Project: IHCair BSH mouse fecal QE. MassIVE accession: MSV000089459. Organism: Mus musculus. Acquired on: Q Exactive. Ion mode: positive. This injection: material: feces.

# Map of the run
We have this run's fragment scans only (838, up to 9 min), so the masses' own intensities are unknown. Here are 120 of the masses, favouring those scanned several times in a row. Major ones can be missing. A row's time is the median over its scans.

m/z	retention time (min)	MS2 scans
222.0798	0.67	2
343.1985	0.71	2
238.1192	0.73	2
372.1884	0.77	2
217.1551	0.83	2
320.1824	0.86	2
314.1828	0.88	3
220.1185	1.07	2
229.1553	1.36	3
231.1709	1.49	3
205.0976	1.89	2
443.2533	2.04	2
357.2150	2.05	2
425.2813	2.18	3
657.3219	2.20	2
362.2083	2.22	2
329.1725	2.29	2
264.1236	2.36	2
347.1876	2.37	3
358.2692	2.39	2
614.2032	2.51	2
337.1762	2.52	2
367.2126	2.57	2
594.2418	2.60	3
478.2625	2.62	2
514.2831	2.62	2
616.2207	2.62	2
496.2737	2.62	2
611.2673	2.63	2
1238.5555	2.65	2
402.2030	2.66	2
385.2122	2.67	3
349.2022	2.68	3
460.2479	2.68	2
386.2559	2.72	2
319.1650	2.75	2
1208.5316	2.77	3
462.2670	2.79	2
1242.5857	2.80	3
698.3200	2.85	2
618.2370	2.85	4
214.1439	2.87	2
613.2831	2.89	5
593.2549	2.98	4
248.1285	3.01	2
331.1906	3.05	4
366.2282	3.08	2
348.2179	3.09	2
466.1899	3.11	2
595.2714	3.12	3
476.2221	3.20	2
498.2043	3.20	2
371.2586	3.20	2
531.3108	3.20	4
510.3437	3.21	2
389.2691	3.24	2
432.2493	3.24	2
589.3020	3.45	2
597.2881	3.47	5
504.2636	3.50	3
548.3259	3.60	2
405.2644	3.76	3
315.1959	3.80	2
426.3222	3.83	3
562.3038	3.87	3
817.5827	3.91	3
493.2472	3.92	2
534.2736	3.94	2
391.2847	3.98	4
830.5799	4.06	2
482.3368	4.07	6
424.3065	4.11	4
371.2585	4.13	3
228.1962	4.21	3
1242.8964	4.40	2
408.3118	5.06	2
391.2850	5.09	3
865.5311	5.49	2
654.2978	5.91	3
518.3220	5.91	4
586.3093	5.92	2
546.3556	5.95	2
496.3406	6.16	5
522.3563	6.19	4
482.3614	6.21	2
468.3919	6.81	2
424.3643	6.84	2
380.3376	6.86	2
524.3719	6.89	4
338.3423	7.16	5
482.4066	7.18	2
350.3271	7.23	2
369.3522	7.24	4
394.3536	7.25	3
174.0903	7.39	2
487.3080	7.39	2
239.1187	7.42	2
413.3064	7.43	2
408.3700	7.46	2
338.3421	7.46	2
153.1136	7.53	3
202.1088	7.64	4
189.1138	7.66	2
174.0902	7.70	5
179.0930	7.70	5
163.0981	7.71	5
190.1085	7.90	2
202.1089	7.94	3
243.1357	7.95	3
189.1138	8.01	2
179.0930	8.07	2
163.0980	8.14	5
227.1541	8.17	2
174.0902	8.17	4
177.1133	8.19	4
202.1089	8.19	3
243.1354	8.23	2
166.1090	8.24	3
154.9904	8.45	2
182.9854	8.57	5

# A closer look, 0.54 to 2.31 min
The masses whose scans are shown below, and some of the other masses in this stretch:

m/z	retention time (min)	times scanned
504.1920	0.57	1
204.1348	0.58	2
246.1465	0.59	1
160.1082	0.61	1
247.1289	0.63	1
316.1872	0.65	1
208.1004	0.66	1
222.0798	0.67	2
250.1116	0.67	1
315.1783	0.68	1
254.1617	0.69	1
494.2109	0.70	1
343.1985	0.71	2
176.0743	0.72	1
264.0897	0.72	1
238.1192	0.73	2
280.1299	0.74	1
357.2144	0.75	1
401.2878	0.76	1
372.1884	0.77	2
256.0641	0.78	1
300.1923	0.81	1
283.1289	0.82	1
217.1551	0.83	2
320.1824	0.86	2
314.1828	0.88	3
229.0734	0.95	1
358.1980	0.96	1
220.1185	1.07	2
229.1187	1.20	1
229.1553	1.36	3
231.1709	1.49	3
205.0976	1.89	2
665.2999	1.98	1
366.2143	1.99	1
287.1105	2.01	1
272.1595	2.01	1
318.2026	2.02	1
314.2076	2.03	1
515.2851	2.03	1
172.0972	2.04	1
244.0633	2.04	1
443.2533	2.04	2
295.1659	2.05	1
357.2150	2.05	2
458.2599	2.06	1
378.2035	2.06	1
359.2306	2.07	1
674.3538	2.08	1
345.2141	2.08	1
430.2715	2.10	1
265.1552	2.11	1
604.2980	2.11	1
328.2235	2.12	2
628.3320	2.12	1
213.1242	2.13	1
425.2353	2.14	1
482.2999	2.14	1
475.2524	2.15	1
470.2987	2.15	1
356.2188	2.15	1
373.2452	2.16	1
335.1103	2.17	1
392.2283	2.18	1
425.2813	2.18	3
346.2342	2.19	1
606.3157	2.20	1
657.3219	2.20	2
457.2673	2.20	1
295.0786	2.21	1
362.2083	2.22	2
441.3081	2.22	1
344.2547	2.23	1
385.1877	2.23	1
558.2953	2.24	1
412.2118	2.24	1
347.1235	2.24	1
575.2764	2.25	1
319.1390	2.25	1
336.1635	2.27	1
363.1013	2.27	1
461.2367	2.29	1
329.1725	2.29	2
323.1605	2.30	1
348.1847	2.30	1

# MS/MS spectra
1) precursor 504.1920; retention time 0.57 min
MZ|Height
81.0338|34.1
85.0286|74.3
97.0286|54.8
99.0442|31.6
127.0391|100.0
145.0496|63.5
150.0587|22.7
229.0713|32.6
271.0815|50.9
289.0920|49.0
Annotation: Peaks explained: 145.0496 C6H9O4+, 127.0391 C6H7O3+, 97.0286 C5H5O2+, 85.0286 C4H5O2+. Ion C18H34NO15+, likely [M+NH4]+ of C18H30O15; structure open. Estimated probability 0.90. Class: Organooxygen compounds.

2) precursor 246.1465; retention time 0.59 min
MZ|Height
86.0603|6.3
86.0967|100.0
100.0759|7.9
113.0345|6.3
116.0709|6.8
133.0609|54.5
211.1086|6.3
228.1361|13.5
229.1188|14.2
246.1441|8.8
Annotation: Fragments: 229.1188 C10H17N2O4+, 133.0609 C4H9N2O3+, 116.0709 C5H10NO2+, 113.0345 C4H5N2O2+, 100.0759 C5H10NO+, 86.0967 C5H12N+. Ion C10H20N3O4+, likely [M+H]+ of C10H19N3O4; structure open. Estimated probability 0.77. Class: Carboxylic acids and derivatives.

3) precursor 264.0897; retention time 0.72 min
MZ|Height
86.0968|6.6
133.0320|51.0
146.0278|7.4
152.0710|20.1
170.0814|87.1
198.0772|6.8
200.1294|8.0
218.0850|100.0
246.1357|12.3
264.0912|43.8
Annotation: Tentative composition C10H18NO5S+. Estimated probability 0.53.

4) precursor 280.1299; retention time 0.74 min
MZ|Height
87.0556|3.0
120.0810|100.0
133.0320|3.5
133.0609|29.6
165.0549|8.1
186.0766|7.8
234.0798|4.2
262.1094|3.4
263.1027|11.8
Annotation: Assigned product ions: 263.1027 C13H15N2O4+, 186.0766 C8H12NO4+, 165.0549 C9H9O3+, 133.0609 C4H9N2O3+, 120.0810 C8H10N+. Tentatively Phe-Asn, NC(=O)CC(NC(=O)C(N)Cc1ccccc1)C(=O)O or a related isomer (C13H17N3O4, [M+H]+). Estimated probability 0.69. Class: Carboxylic acids and derivatives.

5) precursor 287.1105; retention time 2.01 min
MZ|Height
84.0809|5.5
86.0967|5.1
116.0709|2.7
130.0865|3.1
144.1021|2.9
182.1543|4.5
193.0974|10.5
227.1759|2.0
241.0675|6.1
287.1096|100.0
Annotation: Precursor loses C2H6O to 241.0675. Small ions: 144.1021 C7H14NO2+, 130.0865 C6H12NO2+, 116.0709 C5H10NO2+, 86.0967 C5H12N+, 84.0809 C5H10N+. Often a marker: 86.0967 (leucine or isoleucine immonium), 84.0809 (lysine or pipecolate immonium); isomers are possible.

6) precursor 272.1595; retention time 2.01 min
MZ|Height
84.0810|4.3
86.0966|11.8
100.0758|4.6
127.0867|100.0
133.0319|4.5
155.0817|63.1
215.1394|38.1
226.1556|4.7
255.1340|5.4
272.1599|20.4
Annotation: Fragment formulas: 215.1394 C10H19N2O3+, 155.0817 C7H11N2O2+, 127.0867 C6H11N2O+. Tentatively Gly-Pro-Val, CC(C)C(NC(=O)C1CCCN1C(=O)CN)C(=O)O or a related isomer (C12H21N3O4, [M+H]+). Estimated probability 0.52. Class: Polypeptides.
Chance of each structure for C12H21N3O4 [M+H]+:
  Gly-Pro-Val, CC(C)C(NC(=O)C1CCCN1C(=O)CN)C(=O)O: 42%
  not listed: 58%

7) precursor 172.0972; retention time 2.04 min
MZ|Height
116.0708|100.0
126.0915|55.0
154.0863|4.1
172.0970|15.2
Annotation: Fragments: 154.0863 C8H12NO2+, 126.0915 C7H12NO+, 116.0708 C5H10NO2+. Likely 1-propanoylproline, CCC(=O)N1CCCC1C(=O)O (C8H13NO3, [M+H]+). Estimated probability 0.75. Class: Carboxylic acids and derivatives.
Chance of each structure for C8H13NO3 [M+H]+:
  1-propanoylproline, CCC(=O)N1CCCC1C(=O)O: 75%
  not listed: 25%

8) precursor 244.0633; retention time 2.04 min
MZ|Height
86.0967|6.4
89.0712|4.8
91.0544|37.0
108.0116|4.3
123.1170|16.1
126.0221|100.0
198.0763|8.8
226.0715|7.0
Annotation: [M+H]+ of C10H13NO4S; best candidate, uncertain: phenylacetyltaurine, O=C(Cc1ccccc1)NCCS(=O)(=O)O. Estimated probability 0.64.
Chance of each structure for C10H13NO4S [M+H]+:
  phenylacetyltaurine, O=C(Cc1ccccc1)NCCS(=O)(=O)O: 64%
  not listed: 36%

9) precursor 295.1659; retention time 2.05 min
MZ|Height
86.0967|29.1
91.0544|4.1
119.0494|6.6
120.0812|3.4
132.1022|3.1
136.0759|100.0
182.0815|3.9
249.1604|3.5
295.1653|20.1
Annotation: Fragment formulas: 136.0759 C8H10NO+, 119.0494 C8H7O+, 91.0544 C7H7+, 86.0967 C5H12N+. Likely Ile-Tyr, CCC(C)C(N)C(=O)NC(Cc1ccc(O)cc1)C(=O)O or a close isomer (C15H22N2O4, [M+H]+). Estimated probability 0.75.

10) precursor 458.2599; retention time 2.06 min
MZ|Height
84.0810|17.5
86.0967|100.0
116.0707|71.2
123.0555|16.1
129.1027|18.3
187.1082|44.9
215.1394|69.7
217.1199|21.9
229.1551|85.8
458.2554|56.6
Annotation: Small ions: 129.1027 C6H13N2O+, 123.0555 C6H7N2O+, 116.0707 C5H10NO2+, 86.0967 C5H12N+, 84.0810 C5H10N+. Often a marker: 86.0967 (leucine or isoleucine immonium), 84.0810 (lysine or pipecolate immonium); isomers are possible.

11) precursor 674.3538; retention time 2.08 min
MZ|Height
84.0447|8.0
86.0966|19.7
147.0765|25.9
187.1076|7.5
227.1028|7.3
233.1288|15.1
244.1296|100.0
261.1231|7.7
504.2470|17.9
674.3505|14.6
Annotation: Small ions: 147.0765 C5H11N2O3+, 86.0966 C5H12N+, 84.0447 C4H6NO+. Often a marker: 86.0966 (leucine or isoleucine immonium); isomers are possible.

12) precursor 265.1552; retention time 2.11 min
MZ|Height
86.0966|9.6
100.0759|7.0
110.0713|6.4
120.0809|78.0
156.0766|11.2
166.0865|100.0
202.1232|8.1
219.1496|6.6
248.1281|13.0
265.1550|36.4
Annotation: Fragment formulas: 248.1281 C14H18NO3+, 166.0865 C9H12NO2+, 120.0809 C8H10N+. Tentatively 2-(5-aminopentanoylamino)-3-phenylpropanoic acid, NCCCCC(=O)NC(Cc1ccccc1)C(=O)O or a related isomer (C14H20N2O3, [M+H]+). Estimated probability 0.51. Class: Carboxylic acids and derivatives.
Chance of each structure for C14H20N2O3 [M+H]+:
  2-(5-aminopentanoylamino)-3-phenylpropanoic acid, NCCCCC(=O)NC(Cc1ccccc1)C(=O)O: 23%
  2-(4-aminopentanoylamino)-3-phenylpropanoic acid, CC(N)CCC(=O)NC(Cc1ccccc1)C(=O)O: 11%
  2-[(4-amino-2-methylbutanoyl)amino]-3-phenylpropanoic acid, CC(CCN)C(=O)NC(Cc1ccccc1)C(=O)O: 4%
  not listed: 62%

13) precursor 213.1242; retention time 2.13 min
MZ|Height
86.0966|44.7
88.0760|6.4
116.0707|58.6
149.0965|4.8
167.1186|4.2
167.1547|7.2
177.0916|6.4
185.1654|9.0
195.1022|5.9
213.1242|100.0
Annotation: Tentatively Pro-Pro, O=C(O)C1CCCN1C(=O)C1CCCN1 or a related isomer (C10H16N2O3, [M+H]+). Estimated probability 0.56. Class: Carboxylic acids and derivatives.

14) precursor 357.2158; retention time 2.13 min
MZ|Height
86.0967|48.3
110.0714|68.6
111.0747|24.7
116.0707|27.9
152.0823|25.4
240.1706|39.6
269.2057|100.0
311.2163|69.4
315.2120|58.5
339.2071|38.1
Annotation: Small ions: 152.0823 C7H10N3O+, 116.0707 C5H10NO2+, 110.0714 C5H8N3+, 86.0967 C5H12N+. Often a marker: 110.0714 (histidine immonium), 86.0967 (leucine or isoleucine immonium); isomers are possible.

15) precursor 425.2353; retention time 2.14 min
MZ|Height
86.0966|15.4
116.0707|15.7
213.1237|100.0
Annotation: Possibly a dimer of the ion at 213.1237. Small ions: 116.0707 C5H10NO2+, 86.0966 C5H12N+. Often a marker: 86.0966 (leucine or isoleucine immonium); isomers are possible.

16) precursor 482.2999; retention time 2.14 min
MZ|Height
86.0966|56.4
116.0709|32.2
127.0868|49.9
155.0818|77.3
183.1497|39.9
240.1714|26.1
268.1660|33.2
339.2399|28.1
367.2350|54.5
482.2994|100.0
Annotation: Ion C23H40N5O6+, likely [M+H]+ of C23H39N5O6; structure open. A better scan would help confirm this. Estimated probability 0.77.

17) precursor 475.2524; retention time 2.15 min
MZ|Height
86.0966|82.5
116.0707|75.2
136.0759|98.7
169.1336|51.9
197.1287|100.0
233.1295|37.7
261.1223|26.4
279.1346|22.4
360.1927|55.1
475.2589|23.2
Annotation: Tentative composition C22H36N4NaO6+. This ion alone may not settle the call. Estimated probability 0.78.

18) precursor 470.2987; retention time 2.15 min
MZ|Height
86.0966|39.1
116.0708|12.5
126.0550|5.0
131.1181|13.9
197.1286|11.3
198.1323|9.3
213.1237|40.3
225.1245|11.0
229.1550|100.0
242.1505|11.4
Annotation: Tentative composition C22H40N5O6+. Estimated probability 0.81.

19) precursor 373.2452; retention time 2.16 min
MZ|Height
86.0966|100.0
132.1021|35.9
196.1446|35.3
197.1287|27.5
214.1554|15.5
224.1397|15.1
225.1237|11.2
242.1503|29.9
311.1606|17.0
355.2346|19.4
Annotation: Fragments: 132.1021 C6H14NO2+, 86.0966 C5H12N+. Tentatively Gln-Leu-Ile, CCC(C)C(NC(=O)C(CC(C)C)NC(=O)C(N)CCC(N)=O)C(=O)O or a related isomer (C17H32N4O5, [M+H]+). Estimated probability 0.51.

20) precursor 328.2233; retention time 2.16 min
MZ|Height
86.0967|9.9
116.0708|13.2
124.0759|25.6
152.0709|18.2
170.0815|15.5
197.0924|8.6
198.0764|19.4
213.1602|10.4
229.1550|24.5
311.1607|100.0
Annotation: Ion C16H30N3O4+, likely [M+H]+ of C16H29N3O4; structure open. A better scan would help confirm this. Estimated probability 0.79.
Chance of each structure for C16H29N3O4 [M+H]+:
  Val-Leu-Pro, CC(C)CC(NC(=O)C(N)C(C)C)C(=O)N1CCCC1C(=O)O: 22%
  Val-Ile-Pro, CCC(C)C(NC(=O)C(N)C(C)C)C(=O)N1CCCC1C(=O)O: 8%
  Diprotin B, CC(C)CC(NC(=O)C1CCCN1C(=O)C(N)C(C)C)C(=O)O: 4%
  not listed: 66%

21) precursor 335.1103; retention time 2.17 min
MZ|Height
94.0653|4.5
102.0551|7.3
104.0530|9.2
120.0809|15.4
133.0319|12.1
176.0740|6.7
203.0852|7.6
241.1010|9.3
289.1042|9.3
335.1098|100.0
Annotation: Tentative formulas, best first: C13H23N2O4S2+ 0.69. If right, neutral C13H22N2O4S2, [M+H]+. Assuming C13H23N2O4S2+: assigned ions: 133.0319 C5H9O2S+, 120.0809 C8H10N+. Precursor loses CH2O2 to 289.1042.

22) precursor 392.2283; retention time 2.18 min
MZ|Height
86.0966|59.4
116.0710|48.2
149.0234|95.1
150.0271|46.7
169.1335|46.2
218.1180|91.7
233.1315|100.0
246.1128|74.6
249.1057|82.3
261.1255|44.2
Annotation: Small ions: 116.0710 C5H10NO2+, 86.0966 C5H12N+. Often a marker: 86.0966 (leucine or isoleucine immonium); isomers are possible.

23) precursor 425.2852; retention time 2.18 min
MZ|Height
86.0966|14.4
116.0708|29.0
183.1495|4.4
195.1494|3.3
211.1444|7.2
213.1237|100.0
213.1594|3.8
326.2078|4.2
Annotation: Tentative formulas, best first: C19H41N2O8+ 0.09. Small ions: 116.0708 C5H10NO2+, 86.0966 C5H12N+.

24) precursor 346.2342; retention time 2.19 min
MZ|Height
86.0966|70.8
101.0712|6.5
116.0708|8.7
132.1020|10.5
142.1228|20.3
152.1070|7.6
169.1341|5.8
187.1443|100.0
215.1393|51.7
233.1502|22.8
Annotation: Peaks explained: 233.1502 C10H21N2O4+, 215.1393 C10H19N2O3+, 187.1443 C9H19N2O2+, 142.1228 C8H16NO+, 132.1020 C6H14NO2+, 86.0966 C5H12N+. Ion C16H32N3O5+, likely [M+H]+ of C16H31N3O5; structure open. Estimated probability 0.95. Class: Polypeptides.
Chance of each structure for C16H31N3O5 [M+H]+:
  Thr-Ile-Ile, CCC(C)C(NC(=O)C(NC(=O)C(N)C(C)O)C(C)CC)C(=O)O: 13%
  Thr-Ile-Leu, CCC(C)C(NC(=O)C(N)C(C)O)C(=O)NC(CC(C)C)C(=O)O: 7%
  Thr-Leu-Ile, CCC(C)C(NC(=O)C(CC(C)C)NC(=O)C(N)C(C)O)C(=O)O: 5%
  not listed: 75%

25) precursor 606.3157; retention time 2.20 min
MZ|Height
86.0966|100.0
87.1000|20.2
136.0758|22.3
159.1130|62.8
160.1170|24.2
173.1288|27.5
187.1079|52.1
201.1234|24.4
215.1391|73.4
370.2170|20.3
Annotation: Ion C29H44N5O9+, likely [M+H]+ of C29H43N5O9; structure open. Estimated probability 0.83. Class: Polypeptides. A better scan would help confirm this.
Chance of each structure for C29H43N5O9 [M+H]+:
  CC(C)C(NC(=O)C1CCCN1C(=O)C(NC(=O)C(CCC(=O)O)NC(=O)C(N)Cc1ccc(O)cc1)C(C)C)C(=O)O (in silico): 16%
  not listed: 84%

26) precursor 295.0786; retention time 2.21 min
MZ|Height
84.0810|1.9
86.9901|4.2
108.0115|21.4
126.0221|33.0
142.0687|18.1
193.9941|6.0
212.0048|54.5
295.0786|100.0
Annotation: Assigned ions: 212.0048 C5H10NO4S2+, 142.0687 C7H12NS+, 126.0221 C2H8NO3S+, 108.0115 C2H6NO2S+. [M+H]+ of C10H18N2O4S2; best candidate, uncertain: CCC(C)C1=NC(C(=O)NCCS(=O)(=O)O)CS1. Estimated probability 0.50.
Chance of each structure for C10H18N2O4S2 [M+H]+:
  CCC(C)C1=NC(C(=O)NCCS(=O)(=O)O)CS1: 50%
  not listed: 50%

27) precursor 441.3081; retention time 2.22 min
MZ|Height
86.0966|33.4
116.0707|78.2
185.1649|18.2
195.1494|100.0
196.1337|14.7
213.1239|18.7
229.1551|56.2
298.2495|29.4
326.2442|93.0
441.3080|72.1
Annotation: Fragments: 326.2442 C17H32N3O3+, 195.1494 C11H19N2O+. Ion C22H41N4O5+, likely [M+H]+ of C22H40N4O5; structure open. Estimated probability 0.74.

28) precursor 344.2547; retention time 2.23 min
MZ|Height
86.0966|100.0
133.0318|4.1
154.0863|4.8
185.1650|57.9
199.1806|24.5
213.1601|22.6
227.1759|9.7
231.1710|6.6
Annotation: Assigned ions: 199.1806 C11H23N2O+, 185.1650 C10H21N2O+, 86.0966 C5H12N+. Tentatively Val-Leu-Ile, CCC(C)C(NC(=O)C(CC(C)C)NC(=O)C(N)C(C)C)C(=O)O or a related isomer (C17H33N3O4, [M+H]+). Estimated probability 0.51.

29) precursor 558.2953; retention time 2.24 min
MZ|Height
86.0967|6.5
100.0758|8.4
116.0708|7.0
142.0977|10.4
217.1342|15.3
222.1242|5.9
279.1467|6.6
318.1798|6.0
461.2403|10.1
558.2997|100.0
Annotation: Small ions: 142.0977 C6H12N3O+, 116.0708 C5H10NO2+, 100.0758 C5H10NO+, 86.0967 C5H12N+. Often a marker: 86.0967 (leucine or isoleucine immonium); isomers are possible.

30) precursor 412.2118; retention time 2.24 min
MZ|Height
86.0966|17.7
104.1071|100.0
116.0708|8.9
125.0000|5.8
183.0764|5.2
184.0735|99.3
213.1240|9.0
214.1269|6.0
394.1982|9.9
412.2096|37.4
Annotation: Fragment formulas: 394.1982 C17H33NO7P+, 184.0735 C5H15NO4P+, 125.0000 C2H6O4P+, 116.0708 C5H10NO2+, 104.1071 C5H14NO+, 86.0966 C5H12N+. Tentatively the lipid LPC 9:1;O (C17H34NO8P, [M+H]+). Estimated probability 0.74.

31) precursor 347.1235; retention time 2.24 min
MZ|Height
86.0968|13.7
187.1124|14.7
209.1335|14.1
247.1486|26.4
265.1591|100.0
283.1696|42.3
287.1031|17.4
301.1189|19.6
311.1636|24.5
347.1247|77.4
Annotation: Probably not a sample metabolite as such: calcium adduct ion, CaC13H25NO7+. Estimated probability 0.51.

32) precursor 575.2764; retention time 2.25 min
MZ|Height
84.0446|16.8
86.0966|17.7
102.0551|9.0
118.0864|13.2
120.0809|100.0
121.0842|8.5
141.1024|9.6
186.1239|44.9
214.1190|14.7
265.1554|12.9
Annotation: Small ions: 141.1024 C7H13N2O+, 120.0809 C8H10N+, 118.0864 C5H12NO2+, 86.0966 C5H12N+, 84.0446 C4H6NO+. Often a marker: 120.0809 (phenylalanine immonium), 86.0966 (leucine or isoleucine immonium), 84.0446 (glutamate or glutamine fragment); isomers are possible.

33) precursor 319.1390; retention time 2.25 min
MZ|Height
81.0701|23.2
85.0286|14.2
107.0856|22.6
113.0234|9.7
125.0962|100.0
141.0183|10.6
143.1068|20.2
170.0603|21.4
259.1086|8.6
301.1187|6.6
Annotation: Ion formula C14H23O8+; adduct and structure open. A better scan would help confirm this. Estimated probability 0.97.

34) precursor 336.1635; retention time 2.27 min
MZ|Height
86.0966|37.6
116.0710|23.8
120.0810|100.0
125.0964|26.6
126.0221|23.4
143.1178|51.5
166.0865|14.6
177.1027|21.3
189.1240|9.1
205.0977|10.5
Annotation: Small ions: 125.0964 C8H13O+, 120.0810 C8H10N+, 116.0710 C5H10NO2+, 86.0966 C5H12N+. Often a marker: 120.0810 (phenylalanine immonium), 86.0966 (leucine or isoleucine immonium); isomers are possible.

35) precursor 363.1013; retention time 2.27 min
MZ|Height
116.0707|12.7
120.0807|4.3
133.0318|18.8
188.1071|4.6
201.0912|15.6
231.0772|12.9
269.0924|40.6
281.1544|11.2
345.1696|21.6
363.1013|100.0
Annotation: Small ions: 120.0807 C8H10N+, 116.0707 C5H10NO2+.

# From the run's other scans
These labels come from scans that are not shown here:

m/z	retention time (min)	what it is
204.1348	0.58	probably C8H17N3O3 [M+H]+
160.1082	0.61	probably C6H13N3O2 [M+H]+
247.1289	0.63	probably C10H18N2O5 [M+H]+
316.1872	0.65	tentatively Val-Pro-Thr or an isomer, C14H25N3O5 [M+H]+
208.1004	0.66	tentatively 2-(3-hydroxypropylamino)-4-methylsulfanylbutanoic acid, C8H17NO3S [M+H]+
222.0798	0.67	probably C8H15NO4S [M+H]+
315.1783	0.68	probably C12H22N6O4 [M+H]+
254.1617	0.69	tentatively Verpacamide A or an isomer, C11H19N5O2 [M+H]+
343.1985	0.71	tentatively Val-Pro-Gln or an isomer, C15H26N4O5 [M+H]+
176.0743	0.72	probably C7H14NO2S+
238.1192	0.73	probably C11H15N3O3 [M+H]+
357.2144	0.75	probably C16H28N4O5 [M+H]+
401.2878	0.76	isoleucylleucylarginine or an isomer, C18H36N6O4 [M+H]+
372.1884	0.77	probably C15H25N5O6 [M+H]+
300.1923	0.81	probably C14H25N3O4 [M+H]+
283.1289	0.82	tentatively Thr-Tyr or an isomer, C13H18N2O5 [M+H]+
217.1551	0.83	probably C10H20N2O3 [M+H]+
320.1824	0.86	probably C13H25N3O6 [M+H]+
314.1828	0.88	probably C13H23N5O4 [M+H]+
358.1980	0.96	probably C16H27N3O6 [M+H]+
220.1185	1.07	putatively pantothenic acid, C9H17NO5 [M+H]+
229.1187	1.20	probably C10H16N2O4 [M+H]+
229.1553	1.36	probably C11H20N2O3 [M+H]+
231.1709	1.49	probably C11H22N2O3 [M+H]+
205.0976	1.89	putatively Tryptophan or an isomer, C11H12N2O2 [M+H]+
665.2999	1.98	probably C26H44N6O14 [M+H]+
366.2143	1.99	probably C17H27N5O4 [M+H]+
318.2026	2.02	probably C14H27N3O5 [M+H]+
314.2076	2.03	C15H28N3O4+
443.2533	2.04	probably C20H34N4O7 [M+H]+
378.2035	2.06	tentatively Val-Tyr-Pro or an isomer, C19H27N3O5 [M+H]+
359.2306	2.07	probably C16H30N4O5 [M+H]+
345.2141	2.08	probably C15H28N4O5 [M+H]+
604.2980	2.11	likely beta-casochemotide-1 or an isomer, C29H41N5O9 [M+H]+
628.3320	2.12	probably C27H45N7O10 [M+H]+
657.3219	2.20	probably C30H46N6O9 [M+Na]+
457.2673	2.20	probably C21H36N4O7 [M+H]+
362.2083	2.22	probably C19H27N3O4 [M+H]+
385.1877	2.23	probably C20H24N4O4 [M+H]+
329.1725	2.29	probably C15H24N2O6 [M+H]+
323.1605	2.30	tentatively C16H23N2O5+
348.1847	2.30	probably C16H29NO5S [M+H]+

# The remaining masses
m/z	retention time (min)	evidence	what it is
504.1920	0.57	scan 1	probably C18H30O15 [M+NH4]+
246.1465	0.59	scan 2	probably C10H19N3O4 [M+H]+
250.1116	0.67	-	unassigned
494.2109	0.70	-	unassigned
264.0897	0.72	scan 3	tentatively C10H18NO5S+
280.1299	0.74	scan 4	tentatively Phe-Asn or an isomer, C13H17N3O4 [M+H]+
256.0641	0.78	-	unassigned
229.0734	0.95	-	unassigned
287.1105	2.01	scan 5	unassigned
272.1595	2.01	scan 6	tentatively Gly-Pro-Val or an isomer, C12H21N3O4 [M+H]+
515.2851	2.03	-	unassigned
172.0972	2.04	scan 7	likely 1-propanoylproline, C8H13NO3 [M+H]+
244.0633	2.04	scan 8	tentatively phenylacetyltaurine, C10H13NO4S [M+H]+
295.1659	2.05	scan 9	likely Ile-Tyr or an isomer, C15H22N2O4 [M+H]+
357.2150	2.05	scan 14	unassigned
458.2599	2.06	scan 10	unassigned
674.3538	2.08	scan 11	unassigned
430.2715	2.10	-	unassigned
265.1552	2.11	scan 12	tentatively 2-(5-aminopentanoylamino)-3-phenylpropanoic acid or an isomer, C14H20N2O3 [M+H]+
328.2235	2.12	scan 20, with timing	probably [M+H-H2O]+ of the molecule that gives 346.2342 (C16H31N3O5)
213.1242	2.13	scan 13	tentatively Pro-Pro or an isomer, C10H16N2O3 [M+H]+
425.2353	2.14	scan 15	unassigned
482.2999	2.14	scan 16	probably C23H39N5O6 [M+H]+
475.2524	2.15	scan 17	tentatively C22H36N4NaO6+
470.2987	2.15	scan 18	tentatively C22H40N5O6+
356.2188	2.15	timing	probably [M+H-NH3]+ of the molecule that gives 373.2452 (tentatively Gln-Leu-Ile or an isomer)
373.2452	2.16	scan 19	tentatively Gln-Leu-Ile or an isomer, C17H32N4O5 [M+H]+
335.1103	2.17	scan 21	unassigned
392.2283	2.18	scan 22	unassigned
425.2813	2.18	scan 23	unassigned
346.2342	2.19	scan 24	probably C16H31N3O5 [M+H]+
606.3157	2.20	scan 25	probably C29H43N5O9 [M+H]+
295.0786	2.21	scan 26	tentatively CCC(C)C1=NC(C(=O)NCCS(=O)(=O)O)CS1, C10H18N2O4S2 [M+H]+
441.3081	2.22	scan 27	probably C22H40N4O5 [M+H]+
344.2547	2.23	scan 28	tentatively Val-Leu-Ile or an isomer, C17H33N3O4 [M+H]+
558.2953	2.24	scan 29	unassigned
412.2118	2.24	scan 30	tentatively LPC 9:1;O, C17H34NO8P [M+H]+
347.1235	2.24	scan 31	probably a calcium adduct ion
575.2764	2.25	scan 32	unassigned
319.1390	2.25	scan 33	probably C14H23O8+
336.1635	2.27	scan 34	unassigned
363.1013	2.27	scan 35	unassigned
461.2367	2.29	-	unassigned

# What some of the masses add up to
- At 2.16 min, 2 masses probably come from one molecule, tentatively Gln-Leu-Ile or an isomer (C17H32N4O5): 373.2452 [M+H]+ and 356.2188 [M+H-NH3]+.
- At 2.19 min, 2 masses probably come from one molecule, C16H31N3O5: 346.2342 [M+H]+ and 328.2235 [M+H-H2O]+.